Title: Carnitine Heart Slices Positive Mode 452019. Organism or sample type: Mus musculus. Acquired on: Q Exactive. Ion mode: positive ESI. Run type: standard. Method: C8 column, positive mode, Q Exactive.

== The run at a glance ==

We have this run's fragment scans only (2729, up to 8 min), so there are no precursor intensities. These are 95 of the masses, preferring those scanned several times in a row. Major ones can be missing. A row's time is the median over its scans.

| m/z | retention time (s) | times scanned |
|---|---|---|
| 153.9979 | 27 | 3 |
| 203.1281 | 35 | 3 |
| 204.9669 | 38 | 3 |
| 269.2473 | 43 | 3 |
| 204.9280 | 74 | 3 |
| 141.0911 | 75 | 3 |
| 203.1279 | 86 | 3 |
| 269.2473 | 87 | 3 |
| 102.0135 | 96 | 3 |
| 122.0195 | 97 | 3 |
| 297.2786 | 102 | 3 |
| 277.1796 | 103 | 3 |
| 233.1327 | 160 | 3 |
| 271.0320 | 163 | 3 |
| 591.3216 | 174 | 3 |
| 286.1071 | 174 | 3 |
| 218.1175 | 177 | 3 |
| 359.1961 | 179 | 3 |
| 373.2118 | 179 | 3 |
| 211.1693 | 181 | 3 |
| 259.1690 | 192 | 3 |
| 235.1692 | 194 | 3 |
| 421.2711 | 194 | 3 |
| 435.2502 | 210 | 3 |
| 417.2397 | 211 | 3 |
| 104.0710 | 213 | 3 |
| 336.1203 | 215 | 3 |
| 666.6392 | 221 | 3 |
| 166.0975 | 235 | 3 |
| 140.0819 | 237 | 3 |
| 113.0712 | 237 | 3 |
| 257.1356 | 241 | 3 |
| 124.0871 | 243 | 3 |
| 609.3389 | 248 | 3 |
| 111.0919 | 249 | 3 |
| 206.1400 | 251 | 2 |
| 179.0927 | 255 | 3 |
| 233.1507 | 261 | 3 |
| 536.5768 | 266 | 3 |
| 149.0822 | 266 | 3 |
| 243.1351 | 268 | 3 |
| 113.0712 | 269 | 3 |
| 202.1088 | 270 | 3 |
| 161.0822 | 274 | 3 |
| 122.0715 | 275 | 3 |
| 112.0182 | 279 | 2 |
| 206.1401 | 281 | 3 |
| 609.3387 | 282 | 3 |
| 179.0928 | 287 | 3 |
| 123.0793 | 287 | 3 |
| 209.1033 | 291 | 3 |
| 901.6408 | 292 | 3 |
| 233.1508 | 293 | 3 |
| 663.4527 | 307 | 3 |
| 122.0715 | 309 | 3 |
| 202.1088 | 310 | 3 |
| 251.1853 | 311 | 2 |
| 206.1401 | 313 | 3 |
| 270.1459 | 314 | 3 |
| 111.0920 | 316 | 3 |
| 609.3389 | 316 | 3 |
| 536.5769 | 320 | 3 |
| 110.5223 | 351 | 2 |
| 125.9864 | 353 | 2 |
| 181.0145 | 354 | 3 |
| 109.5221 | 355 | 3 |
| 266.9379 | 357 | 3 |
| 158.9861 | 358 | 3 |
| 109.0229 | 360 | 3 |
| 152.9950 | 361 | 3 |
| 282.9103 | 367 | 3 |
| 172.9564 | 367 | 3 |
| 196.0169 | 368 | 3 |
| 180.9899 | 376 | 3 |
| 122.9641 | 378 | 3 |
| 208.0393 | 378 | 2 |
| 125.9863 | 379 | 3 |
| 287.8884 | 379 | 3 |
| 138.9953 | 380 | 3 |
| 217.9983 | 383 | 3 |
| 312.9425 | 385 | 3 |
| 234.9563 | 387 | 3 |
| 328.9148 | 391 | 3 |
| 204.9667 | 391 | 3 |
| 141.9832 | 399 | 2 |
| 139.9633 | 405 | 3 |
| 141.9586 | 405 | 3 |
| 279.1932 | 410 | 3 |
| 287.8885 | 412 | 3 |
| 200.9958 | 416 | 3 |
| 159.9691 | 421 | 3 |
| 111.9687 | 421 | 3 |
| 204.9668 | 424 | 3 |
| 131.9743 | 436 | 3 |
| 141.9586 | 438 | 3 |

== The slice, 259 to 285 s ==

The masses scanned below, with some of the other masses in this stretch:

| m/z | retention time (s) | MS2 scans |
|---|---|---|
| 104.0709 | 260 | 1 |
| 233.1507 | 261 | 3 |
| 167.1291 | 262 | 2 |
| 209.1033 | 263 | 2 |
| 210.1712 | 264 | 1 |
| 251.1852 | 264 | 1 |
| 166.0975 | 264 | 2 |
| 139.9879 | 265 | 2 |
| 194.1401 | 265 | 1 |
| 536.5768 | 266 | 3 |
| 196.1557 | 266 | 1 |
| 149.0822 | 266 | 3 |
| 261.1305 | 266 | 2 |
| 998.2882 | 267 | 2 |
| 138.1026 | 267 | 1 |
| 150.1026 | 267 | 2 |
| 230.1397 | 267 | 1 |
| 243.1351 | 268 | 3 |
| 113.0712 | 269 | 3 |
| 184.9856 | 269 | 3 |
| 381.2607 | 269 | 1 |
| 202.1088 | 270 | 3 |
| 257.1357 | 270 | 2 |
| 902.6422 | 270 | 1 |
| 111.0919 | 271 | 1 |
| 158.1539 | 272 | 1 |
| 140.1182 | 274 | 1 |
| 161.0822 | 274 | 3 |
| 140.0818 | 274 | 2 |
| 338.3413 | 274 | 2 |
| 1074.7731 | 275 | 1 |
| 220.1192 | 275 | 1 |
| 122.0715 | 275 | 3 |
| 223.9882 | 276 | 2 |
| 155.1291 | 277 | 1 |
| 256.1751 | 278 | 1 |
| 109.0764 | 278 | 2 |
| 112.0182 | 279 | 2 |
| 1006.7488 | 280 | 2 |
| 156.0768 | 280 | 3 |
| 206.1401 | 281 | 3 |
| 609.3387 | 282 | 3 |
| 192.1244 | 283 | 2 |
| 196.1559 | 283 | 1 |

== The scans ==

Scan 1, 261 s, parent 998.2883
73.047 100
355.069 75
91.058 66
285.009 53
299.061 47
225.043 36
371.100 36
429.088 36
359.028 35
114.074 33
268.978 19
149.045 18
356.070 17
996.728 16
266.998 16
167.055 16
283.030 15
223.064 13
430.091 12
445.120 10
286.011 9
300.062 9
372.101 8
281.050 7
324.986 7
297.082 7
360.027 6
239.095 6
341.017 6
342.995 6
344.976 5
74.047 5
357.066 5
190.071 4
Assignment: Likely siloxane background ion. (p = 0.95)

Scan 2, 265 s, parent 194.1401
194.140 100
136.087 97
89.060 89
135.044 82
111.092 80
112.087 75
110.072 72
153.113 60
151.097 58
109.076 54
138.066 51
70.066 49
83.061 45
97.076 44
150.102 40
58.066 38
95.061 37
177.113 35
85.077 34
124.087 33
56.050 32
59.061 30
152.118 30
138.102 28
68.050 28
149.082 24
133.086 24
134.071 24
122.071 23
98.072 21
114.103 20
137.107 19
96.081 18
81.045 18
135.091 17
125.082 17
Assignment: Ion formula probably C9H16N5+. A better scan would help confirm this. (p = 0.81).
Peak assignments: 56.050 C3H6N+; 58.066 C3H8N+; 59.061 C2H7N2+; 68.050 C4H6N+; 70.066 C4H8N+; 81.045 C4H5N2+; 83.061 C4H7N2+; 85.077 C4H9N2+; 95.061 C5H7N2+ (loss of C4H9N3); 96.081 C6H10N+ (loss of C3H6N4); 97.076 C5H9N2+ (loss of C4H7N3); 98.072 C4H8N3+ (loss of C5H8N2); 109.076 C6H9N2+ (loss of C3H7N3); 110.072 C5H8N3+ (loss of C4H8N2); 111.092 C6H11N2+ (loss of C3H5N3); 112.087 C5H10N3+ (loss of C4H6N2); 114.103 C5H12N3+ (loss of C4H4N2); 122.071 C6H8N3+ (loss of C3H8N2); 124.087 C6H10N3+ (loss of C3H6N2); 125.082 C5H9N4+ (loss of C4H7N); 134.071 C7H8N3+ (loss of C2H8N2); 135.091 C8H11N2+ (loss of CH5N3); 136.087 C7H10N3+ (loss of C2H6N2); 137.107 C8H13N2+ (loss of CH3N3); 138.102 C7H12N3+ (loss of C2H4N2); 149.082 C7H9N4+ (loss of C2H7N); 150.102 C8H12N3+ (loss of CH4N2); 151.097 C7H11N4+ (loss of C2H5N); 152.118 C8H14N3+ (loss of CH2N2); 153.113 C7H13N4+ (loss of C2H3N); 194.140 precursor

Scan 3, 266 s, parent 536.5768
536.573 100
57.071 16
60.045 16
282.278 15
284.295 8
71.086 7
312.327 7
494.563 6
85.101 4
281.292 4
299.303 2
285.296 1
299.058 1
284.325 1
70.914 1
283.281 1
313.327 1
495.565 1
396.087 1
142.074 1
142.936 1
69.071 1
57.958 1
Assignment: Fragments with one fitting formula: 85.101 C6H13+, 71.086 C5H11+. No formula scored well. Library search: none.

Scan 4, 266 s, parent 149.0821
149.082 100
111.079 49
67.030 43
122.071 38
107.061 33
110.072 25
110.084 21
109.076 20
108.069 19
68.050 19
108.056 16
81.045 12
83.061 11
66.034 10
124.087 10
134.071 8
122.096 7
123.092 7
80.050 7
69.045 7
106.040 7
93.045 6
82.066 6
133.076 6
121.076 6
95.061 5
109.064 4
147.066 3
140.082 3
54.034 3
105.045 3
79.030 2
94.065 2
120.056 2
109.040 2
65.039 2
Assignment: Ion formula C7H9N4+; adduct and structure open. (p = 0.99).
Peak assignments: 54.034 C3H4N+ (loss of C4H5N3); 66.034 C4H4N+ (loss of C3H5N3); 67.030 C3H3N2+ (loss of C4H6N2); 68.050 C4H6N+ (loss of C3H3N3); 69.045 C3H5N2+ (loss of C4H4N2); 80.050 C5H6N+ (loss of C2H3N3); 81.045 C4H5N2+ (loss of C3H4N2); 82.066 C5H8N+ (loss of C2HN3); 83.061 C4H7N2+ (loss of C3H2N2); 93.045 C5H5N2+ (loss of C2H4N2); 95.061 C5H7N2+ (loss of C2H2N2); 105.045 C6H5N2+ (loss of CH4N2); 106.040 C5H4N3+ (loss of C2H5N); 107.061 C6H7N2+ (loss of CH2N2); 108.056 C5H6N3+ (loss of C2H3N); 108.069 C6H8N2+•; 109.076 C6H9N2+ (loss of CN2); 110.072 C5H8N3+ (loss of C2HN); 122.071 C6H8N3+ (loss of HCN); 149.082 precursor

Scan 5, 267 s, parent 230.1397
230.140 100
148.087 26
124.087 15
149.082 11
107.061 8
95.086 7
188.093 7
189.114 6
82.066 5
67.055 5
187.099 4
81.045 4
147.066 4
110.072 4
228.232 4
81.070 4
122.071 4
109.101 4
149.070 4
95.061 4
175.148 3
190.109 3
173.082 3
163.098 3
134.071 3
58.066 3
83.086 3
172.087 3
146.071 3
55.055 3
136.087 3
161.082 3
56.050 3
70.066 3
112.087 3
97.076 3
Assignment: Ion formula probably C12H16N5+. (p = 0.58).
Peak assignments: 55.055 C4H7+; 56.050 C3H6N+; 58.066 C3H8N+; 67.055 C5H7+; 70.066 C4H8N+; 81.045 C4H5N2+; 81.070 C6H9+; 82.066 C5H8N+; 83.086 C6H11+; 95.061 C5H7N2+; 95.086 C7H11+; 97.076 C5H9N2+; 107.061 C6H7N2+; 109.101 C8H13+; 110.072 C5H8N3+; 112.087 C5H10N3+; 122.071 C6H8N3+; 124.087 C6H10N3+; 134.071 C7H8N3+ (loss of C5H8N2); 136.087 C7H10N3+ (loss of C5H6N2); 146.071 C8H8N3+ (loss of C4H8N2); 147.066 C7H7N4+ (loss of C5H9N); 148.087 C8H10N3+ (loss of C4H6N2); 149.070 C6H7N5+•; 149.082 C7H9N4+ (loss of C5H7N); 161.082 C8H9N4+ (loss of C4H7N); 163.098 C8H11N4+ (loss of C4H5N); 172.087 C10H10N3+ (loss of C2H6N2); 173.082 C9H9N4+ (loss of C3H7N); 187.099 C10H11N4+ (loss of C2H5N); 188.093 C9H10N5+ (loss of C3H6); 189.114 C10H13N4+ (loss of C2H3N); 190.109 C9H12N5+ (loss of C3H4); 230.140 precursor

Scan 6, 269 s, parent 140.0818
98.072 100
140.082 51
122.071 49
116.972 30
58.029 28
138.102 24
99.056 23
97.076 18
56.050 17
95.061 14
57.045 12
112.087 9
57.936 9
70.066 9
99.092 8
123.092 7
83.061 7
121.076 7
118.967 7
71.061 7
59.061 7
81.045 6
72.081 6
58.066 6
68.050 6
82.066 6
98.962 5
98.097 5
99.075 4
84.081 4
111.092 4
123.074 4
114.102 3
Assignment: C6H10N3O+; most likely C6H9N3O as [M+H]+. No structure assigned. (p = 0.86).
Peak assignments: 56.050 C3H6N+ (loss of C3H4N2O); 57.045 C2H5N2+ (loss of C4H5NO); 58.029 C2H4NO+ (loss of C4H6N2); 58.066 C3H8N+ (loss of C3H2N2O); 59.061 C2H7N2+ (loss of C4H3NO); 68.050 C4H6N+ (loss of C2H4N2O); 70.066 C4H8N+ (loss of C2H2N2O); 71.061 C3H7N2+ (loss of C3H3NO); 72.081 C4H10N+ (loss of C2N2O); 81.045 C4H5N2+ (loss of C2H5NO); 82.066 C5H8N+ (loss of CH2N2O); 83.061 C4H7N2+ (loss of C2H3NO); 84.081 C5H10N+ (loss of CN2O); 95.061 C5H7N2+ (loss of CH3NO); 97.076 C5H9N2+ (loss of HNCO); 98.072 C4H8N3+ (loss of C2H2O); 99.056 C4H7N2O+ (loss of C2H3N); 112.087 C5H10N3+ (loss of CO); 122.071 C6H8N3+ (loss of H2O); 140.082 precursor

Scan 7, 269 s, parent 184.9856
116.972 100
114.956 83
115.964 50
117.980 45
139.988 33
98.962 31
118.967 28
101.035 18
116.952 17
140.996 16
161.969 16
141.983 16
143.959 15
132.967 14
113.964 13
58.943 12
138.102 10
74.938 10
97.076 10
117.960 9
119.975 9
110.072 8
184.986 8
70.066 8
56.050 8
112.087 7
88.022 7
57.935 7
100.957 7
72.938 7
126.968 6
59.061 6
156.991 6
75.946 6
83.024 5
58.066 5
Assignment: Likely inorganic or metal-containing ion. (p = 0.80)

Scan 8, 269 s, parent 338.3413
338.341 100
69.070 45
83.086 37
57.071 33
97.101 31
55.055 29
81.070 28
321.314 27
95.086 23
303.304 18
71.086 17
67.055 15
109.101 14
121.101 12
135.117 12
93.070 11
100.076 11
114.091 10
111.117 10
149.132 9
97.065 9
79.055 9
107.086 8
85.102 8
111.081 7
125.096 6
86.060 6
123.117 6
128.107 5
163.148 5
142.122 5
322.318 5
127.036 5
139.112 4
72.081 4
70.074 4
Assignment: C22H44NO+; most likely C22H43NO as [M+H]+. No structure assigned. (p = 0.93). Class: Fatty Acyls.
Peak assignments: 55.055 C4H7+; 57.071 C4H9+; 67.055 C5H7+; 69.070 C5H9+; 71.086 C5H11+; 72.081 C4H10N+; 79.055 C6H7+; 81.070 C6H9+; 83.086 C6H11+; 85.102 C6H13+; 86.060 C4H8NO+; 93.070 C7H9+; 95.086 C7H11+; 97.065 C6H9O+; 97.101 C7H13+; 100.076 C5H10NO+; 107.086 C8H11+; 109.101 C8H13+; 111.081 C7H11O+; 111.117 C8H15+; 114.091 C6H12NO+; 121.101 C9H13+; 123.117 C9H15+; 125.096 C8H13O+; 128.107 C7H14NO+; 135.117 C10H15+; 139.112 C9H15O+; 142.122 C8H16NO+; 149.132 C11H17+; 163.148 C12H19+; 303.304 C22H39+ (loss of H2O + NH3); 321.314 C22H41O+ (loss of NH3); 338.341 precursor

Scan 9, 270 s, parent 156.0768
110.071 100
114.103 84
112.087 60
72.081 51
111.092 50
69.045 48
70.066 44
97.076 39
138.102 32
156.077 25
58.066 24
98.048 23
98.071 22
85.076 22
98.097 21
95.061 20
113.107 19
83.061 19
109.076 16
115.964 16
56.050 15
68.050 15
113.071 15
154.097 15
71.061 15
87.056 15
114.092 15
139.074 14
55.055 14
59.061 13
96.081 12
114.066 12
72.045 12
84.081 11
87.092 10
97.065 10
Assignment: Tentatively histidine, NC(Cc1c[nH]cn1)C(=O)O (C6H9N3O2, [M+H]+). (p = 0.61).
Structure candidates for C6H9N3O2 [M+H]+, most likely first: histidine, NC(Cc1c[nH]cn1)C(=O)O, p=0.61; something else, p=0.39
Peak assignments: 55.055 C4H7+; 56.050 C3H6N+; 58.066 C3H8N+ (loss of C3H2N2O2); 59.061 C2H7N2+ (loss of C4H3NO2); 68.050 C4H6N+ (loss of C2H4N2O2); 69.045 C3H5N2+ (loss of C3H5NO2); 70.066 C4H8N+ (loss of C2H2N2O2); 71.061 C3H7N2+ (loss of C3H3NO2); 72.045 C3H6NO+ (loss of C3H4N2O); 72.081 C4H10N+ (loss of C2N2O2); 83.061 C4H7N2+ (loss of C2H3NO2); 84.081 C5H10N+ (loss of CN2O2); 85.076 C4H9N2+ (loss of C2HNO2); 87.056 C3H7N2O+ (loss of C3H3NO); 95.061 C5H7N2+ (loss of CH3NO2); 97.076 C5H9N2+ (loss of CHNO2); 98.071 C4H8N3+ (loss of C2H2O2); 110.071 C5H8N3+ (loss of CH2O2); 112.087 C5H10N3+ (loss of CO2); 113.071 C5H9N2O+ (loss of HNCO); 114.066 C4H8N3O+ (loss of C2H2O); 139.074 C6H9N3O+•; 156.077 precursor

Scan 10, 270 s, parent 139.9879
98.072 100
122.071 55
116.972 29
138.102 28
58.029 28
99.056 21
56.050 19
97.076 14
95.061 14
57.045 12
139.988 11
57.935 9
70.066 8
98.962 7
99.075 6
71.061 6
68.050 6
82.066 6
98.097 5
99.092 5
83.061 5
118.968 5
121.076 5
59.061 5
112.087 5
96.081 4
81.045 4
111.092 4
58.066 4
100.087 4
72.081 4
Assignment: No formula scored well. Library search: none.

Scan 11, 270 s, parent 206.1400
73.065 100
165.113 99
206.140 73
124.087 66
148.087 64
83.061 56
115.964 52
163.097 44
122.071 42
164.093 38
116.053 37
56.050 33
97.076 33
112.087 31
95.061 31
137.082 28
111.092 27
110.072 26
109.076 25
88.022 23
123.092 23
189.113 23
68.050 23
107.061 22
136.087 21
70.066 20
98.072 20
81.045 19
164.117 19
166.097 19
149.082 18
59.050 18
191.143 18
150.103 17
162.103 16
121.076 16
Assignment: Ion formula C10H16N5+; adduct and structure open. A better scan would help confirm this. (p = 0.94).
Peak assignments: 56.050 C3H6N+; 68.050 C4H6N+; 70.066 C4H8N+; 81.045 C4H5N2+; 83.061 C4H7N2+; 95.061 C5H7N2+; 97.076 C5H9N2+; 98.072 C4H8N3+; 107.061 C6H7N2+ (loss of C4H9N3); 109.076 C6H9N2+ (loss of C4H7N3); 110.072 C5H8N3+ (loss of C5H8N2); 111.092 C6H11N2+ (loss of C4H5N3); 112.087 C5H10N3+ (loss of C5H6N2); 121.076 C7H9N2+ (loss of C3H7N3); 122.071 C6H8N3+ (loss of C4H8N2); 123.092 C7H11N2+ (loss of C3H5N3); 124.087 C6H10N3+ (loss of C4H6N2); 136.087 C7H10N3+ (loss of C3H6N2); 137.082 C6H9N4+ (loss of C4H7N); 148.087 C8H10N3+ (loss of C2H6N2); 149.082 C7H9N4+ (loss of C3H7N); 150.103 C8H12N3+ (loss of C2H4N2); 162.103 C9H12N3+ (loss of CH4N2); 163.097 C8H11N4+ (loss of C2H5N); 164.093 C7H10N5+ (loss of C3H6); 165.113 C8H13N4+ (loss of C2H3N); 189.113 C10H13N4+ (loss of NH3); 206.140 precursor

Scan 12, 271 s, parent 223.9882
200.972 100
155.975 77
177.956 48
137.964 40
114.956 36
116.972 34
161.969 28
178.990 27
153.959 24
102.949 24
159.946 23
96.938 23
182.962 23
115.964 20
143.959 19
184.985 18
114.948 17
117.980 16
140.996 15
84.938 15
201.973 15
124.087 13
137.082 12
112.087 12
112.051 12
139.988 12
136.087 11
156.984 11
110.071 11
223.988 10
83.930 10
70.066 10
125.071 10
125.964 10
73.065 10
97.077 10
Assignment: Likely inorganic or metal-containing ion. (p = 0.65)

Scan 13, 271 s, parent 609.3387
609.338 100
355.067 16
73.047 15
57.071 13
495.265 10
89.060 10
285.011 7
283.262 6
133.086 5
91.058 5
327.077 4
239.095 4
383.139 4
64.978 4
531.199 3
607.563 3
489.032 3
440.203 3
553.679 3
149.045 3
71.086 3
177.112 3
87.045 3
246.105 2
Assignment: Ion formula probably C34H50NaO8+. This ion alone may not settle the call.

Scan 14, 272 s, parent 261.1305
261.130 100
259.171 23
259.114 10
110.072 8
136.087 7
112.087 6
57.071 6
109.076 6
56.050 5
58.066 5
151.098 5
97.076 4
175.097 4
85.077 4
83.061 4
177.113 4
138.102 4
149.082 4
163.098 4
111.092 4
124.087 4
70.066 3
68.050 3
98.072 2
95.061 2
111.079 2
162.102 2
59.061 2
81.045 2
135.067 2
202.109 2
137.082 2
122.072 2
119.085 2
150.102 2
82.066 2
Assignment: Fragments with one fitting formula: 163.098 C8H11N4+, 162.102 C9H12N3+, 151.098 C7H11N4+, 150.102 C8H12N3+, 149.082 C7H9N4+, 138.102 C7H12N3+, 137.082 C6H9N4+, 136.087 C7H10N3+, 124.087 C6H10N3+, 122.072 C6H8N3+, 119.085 C9H11+, 112.087 C5H10N3+, 111.092 C6H11N2+, 98.072 C4H8N3+, 97.076 C5H9N2+. No formula scored well. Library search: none.

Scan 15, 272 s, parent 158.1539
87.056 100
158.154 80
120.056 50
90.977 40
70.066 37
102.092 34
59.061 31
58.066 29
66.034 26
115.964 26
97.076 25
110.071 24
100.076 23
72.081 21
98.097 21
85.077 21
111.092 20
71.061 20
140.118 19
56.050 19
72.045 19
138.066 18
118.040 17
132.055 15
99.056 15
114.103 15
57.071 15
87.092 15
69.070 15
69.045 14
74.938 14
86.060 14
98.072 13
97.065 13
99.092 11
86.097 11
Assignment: C9H20NO+; most likely C9H19NO as [M+H]+. No structure assigned. Much of the strong signal is not assigned to this ion.

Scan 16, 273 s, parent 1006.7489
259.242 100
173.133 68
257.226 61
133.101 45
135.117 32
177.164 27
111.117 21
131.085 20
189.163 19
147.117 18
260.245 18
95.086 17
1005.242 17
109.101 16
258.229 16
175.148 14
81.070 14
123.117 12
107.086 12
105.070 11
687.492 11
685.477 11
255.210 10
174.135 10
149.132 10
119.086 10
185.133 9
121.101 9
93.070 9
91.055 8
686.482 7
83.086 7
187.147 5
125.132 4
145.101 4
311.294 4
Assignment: Fragments with one fitting formula: 173.133 C13H17+, 149.132 C11H17+, 147.117 C11H15+, 135.117 C10H15+, 133.101 C10H13+, 131.085 C10H11+, 123.117 C9H15+, 121.101 C9H13+, 119.086 C9H11+, 111.117 C8H15+, 109.101 C8H13+, 107.086 C8H11+, 105.070 C8H9+, 95.086 C7H11+, 93.070 C7H9+, 91.055 C7H7+, 83.086 C6H11+, 81.070 C6H9+. No formula scored well. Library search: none.

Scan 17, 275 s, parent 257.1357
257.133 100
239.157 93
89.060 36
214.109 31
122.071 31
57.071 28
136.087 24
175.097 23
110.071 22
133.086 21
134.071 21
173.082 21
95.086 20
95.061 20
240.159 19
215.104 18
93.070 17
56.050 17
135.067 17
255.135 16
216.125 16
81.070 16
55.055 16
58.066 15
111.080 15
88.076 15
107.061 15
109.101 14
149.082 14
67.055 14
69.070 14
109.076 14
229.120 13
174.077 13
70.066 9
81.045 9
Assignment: Fragments with one fitting formula: 149.082 C7H9N4+, 136.087 C7H10N3+, 135.067 C6H7N4+, 134.071 C7H8N3+, 133.086 C6H13O3+, 122.071 C6H8N3+, 110.071 C5H8N3+, 109.076 C6H9N2+, 107.061 C6H7N2+, 95.086 C7H11+, 95.061 C5H7N2+, 93.070 C7H9+, 89.060 C4H9O2+, 88.076 C4H10NO+, 81.070 C6H9+, 69.070 C5H9+, 67.055 C5H7+. Possible markers: 133.086 (polyethylene glycol unit), 110.071 (histidine immonium), 89.060 (polyethylene glycol unit). No formula scored well. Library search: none.

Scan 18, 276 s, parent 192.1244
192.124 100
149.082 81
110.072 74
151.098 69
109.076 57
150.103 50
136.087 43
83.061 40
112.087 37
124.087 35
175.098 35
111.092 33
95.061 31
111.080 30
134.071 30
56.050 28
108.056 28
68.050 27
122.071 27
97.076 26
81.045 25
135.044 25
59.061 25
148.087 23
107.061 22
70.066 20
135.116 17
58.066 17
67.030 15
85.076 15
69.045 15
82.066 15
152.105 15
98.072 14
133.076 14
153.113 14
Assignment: Ion formula probably C9H14N5+. (p = 0.88).
Peak assignments: 56.050 C3H6N+; 58.066 C3H8N+; 59.061 C2H7N2+; 67.030 C3H3N2+; 68.050 C4H6N+; 69.045 C3H5N2+; 70.066 C4H8N+; 81.045 C4H5N2+; 82.066 C5H8N+; 83.061 C4H7N2+; 85.076 C4H9N2+; 95.061 C5H7N2+ (loss of C4H7N3); 97.076 C5H9N2+ (loss of C4H5N3); 98.072 C4H8N3+ (loss of C5H6N2); 107.061 C6H7N2+ (loss of C3H7N3); 108.056 C5H6N3+ (loss of C4H8N2); 109.076 C6H9N2+ (loss of C3H5N3); 110.072 C5H8N3+ (loss of C4H6N2); 111.092 C6H11N2+ (loss of C3H3N3); 112.087 C5H10N3+ (loss of C4H4N2); 122.071 C6H8N3+ (loss of C3H6N2); 124.087 C6H10N3+ (loss of C3H4N2); 133.076 C8H9N2+ (loss of CH5N3); 134.071 C7H8N3+ (loss of C2H6N2); 136.087 C7H10N3+ (loss of C2H4N2); 148.087 C8H10N3+ (loss of CH4N2); 149.082 C7H9N4+ (loss of C2H5N); 150.103 C8H12N3+ (loss of CH2N2); 151.098 C7H11N4+ (loss of C2H3N); 153.113 C7H13N4+ (loss of C2HN); 175.098 C9H11N4+ (loss of NH3); 192.124 precursor

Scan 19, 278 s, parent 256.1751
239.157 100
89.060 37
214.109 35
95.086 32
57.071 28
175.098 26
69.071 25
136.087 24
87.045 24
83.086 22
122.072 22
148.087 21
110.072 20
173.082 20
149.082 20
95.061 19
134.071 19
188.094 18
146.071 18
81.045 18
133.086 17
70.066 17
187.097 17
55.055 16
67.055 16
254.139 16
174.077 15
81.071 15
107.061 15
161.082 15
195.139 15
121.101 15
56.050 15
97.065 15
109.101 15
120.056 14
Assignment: Ion formula C10H26NO6+; adduct and structure open. This ion alone may not settle the call.

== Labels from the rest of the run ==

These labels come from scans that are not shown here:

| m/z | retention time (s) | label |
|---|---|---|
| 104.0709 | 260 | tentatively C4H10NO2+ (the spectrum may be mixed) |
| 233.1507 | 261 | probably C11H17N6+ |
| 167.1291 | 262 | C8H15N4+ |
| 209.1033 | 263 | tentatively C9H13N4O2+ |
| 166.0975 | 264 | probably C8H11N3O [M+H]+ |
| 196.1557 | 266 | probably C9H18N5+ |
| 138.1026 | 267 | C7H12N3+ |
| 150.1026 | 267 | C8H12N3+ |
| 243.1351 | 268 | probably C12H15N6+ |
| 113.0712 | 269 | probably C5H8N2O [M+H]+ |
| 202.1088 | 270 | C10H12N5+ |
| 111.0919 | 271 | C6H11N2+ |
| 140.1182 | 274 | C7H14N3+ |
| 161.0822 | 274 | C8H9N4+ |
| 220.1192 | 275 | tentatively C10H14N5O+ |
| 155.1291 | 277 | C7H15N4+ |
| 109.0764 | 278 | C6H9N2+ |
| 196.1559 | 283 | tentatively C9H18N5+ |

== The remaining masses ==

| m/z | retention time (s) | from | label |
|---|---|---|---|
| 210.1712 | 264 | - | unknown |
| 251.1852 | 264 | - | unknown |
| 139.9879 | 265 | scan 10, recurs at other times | unknown (perhaps background, or a peak's tail) |
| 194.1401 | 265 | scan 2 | tentatively C9H16N5+ |
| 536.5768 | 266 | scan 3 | unknown |
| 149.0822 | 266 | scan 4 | C7H9N4+ |
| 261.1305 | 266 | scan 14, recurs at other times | unknown (perhaps background, or a peak's tail) |
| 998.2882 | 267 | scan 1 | probably a siloxane background ion |
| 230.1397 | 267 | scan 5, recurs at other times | tentatively C12H16N5+ (perhaps background, or a peak's tail) |
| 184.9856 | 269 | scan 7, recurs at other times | probably an inorganic or metal-containing ion (perhaps background, or a peak's tail) |
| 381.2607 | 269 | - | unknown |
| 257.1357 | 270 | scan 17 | unknown |
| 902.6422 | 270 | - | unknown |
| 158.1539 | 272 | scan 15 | probably C9H19NO [M+H]+ (the spectrum may be mixed) |
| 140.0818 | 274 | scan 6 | probably C6H9N3O [M+H]+ |
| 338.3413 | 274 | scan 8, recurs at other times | probably C22H43NO [M+H]+ (perhaps background, or a peak's tail) |
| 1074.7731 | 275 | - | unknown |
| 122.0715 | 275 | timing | probably [M+H-H2O]+ of the molecule that gives 140.0818 (C6H9N3O) |
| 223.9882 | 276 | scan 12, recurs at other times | probably an inorganic or metal-containing ion (perhaps background, or a peak's tail) |
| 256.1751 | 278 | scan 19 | probably C10H26NO6+ |
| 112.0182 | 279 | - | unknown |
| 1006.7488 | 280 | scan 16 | unknown |
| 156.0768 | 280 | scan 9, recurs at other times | tentatively histidine, C6H9N3O2 [M+H]+ (perhaps background, or a peak's tail) |
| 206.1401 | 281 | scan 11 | probably C10H16N5+ |
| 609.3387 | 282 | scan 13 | tentatively C34H50NaO8+ |
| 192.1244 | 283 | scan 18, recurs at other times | tentatively C9H14N5+ (perhaps background, or a peak's tail) |

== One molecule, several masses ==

- At 274 s, 2 masses probably come from one molecule, C6H9N3O: 140.0818 [M+H]+ and 122.0715 [M+H-H2O]+.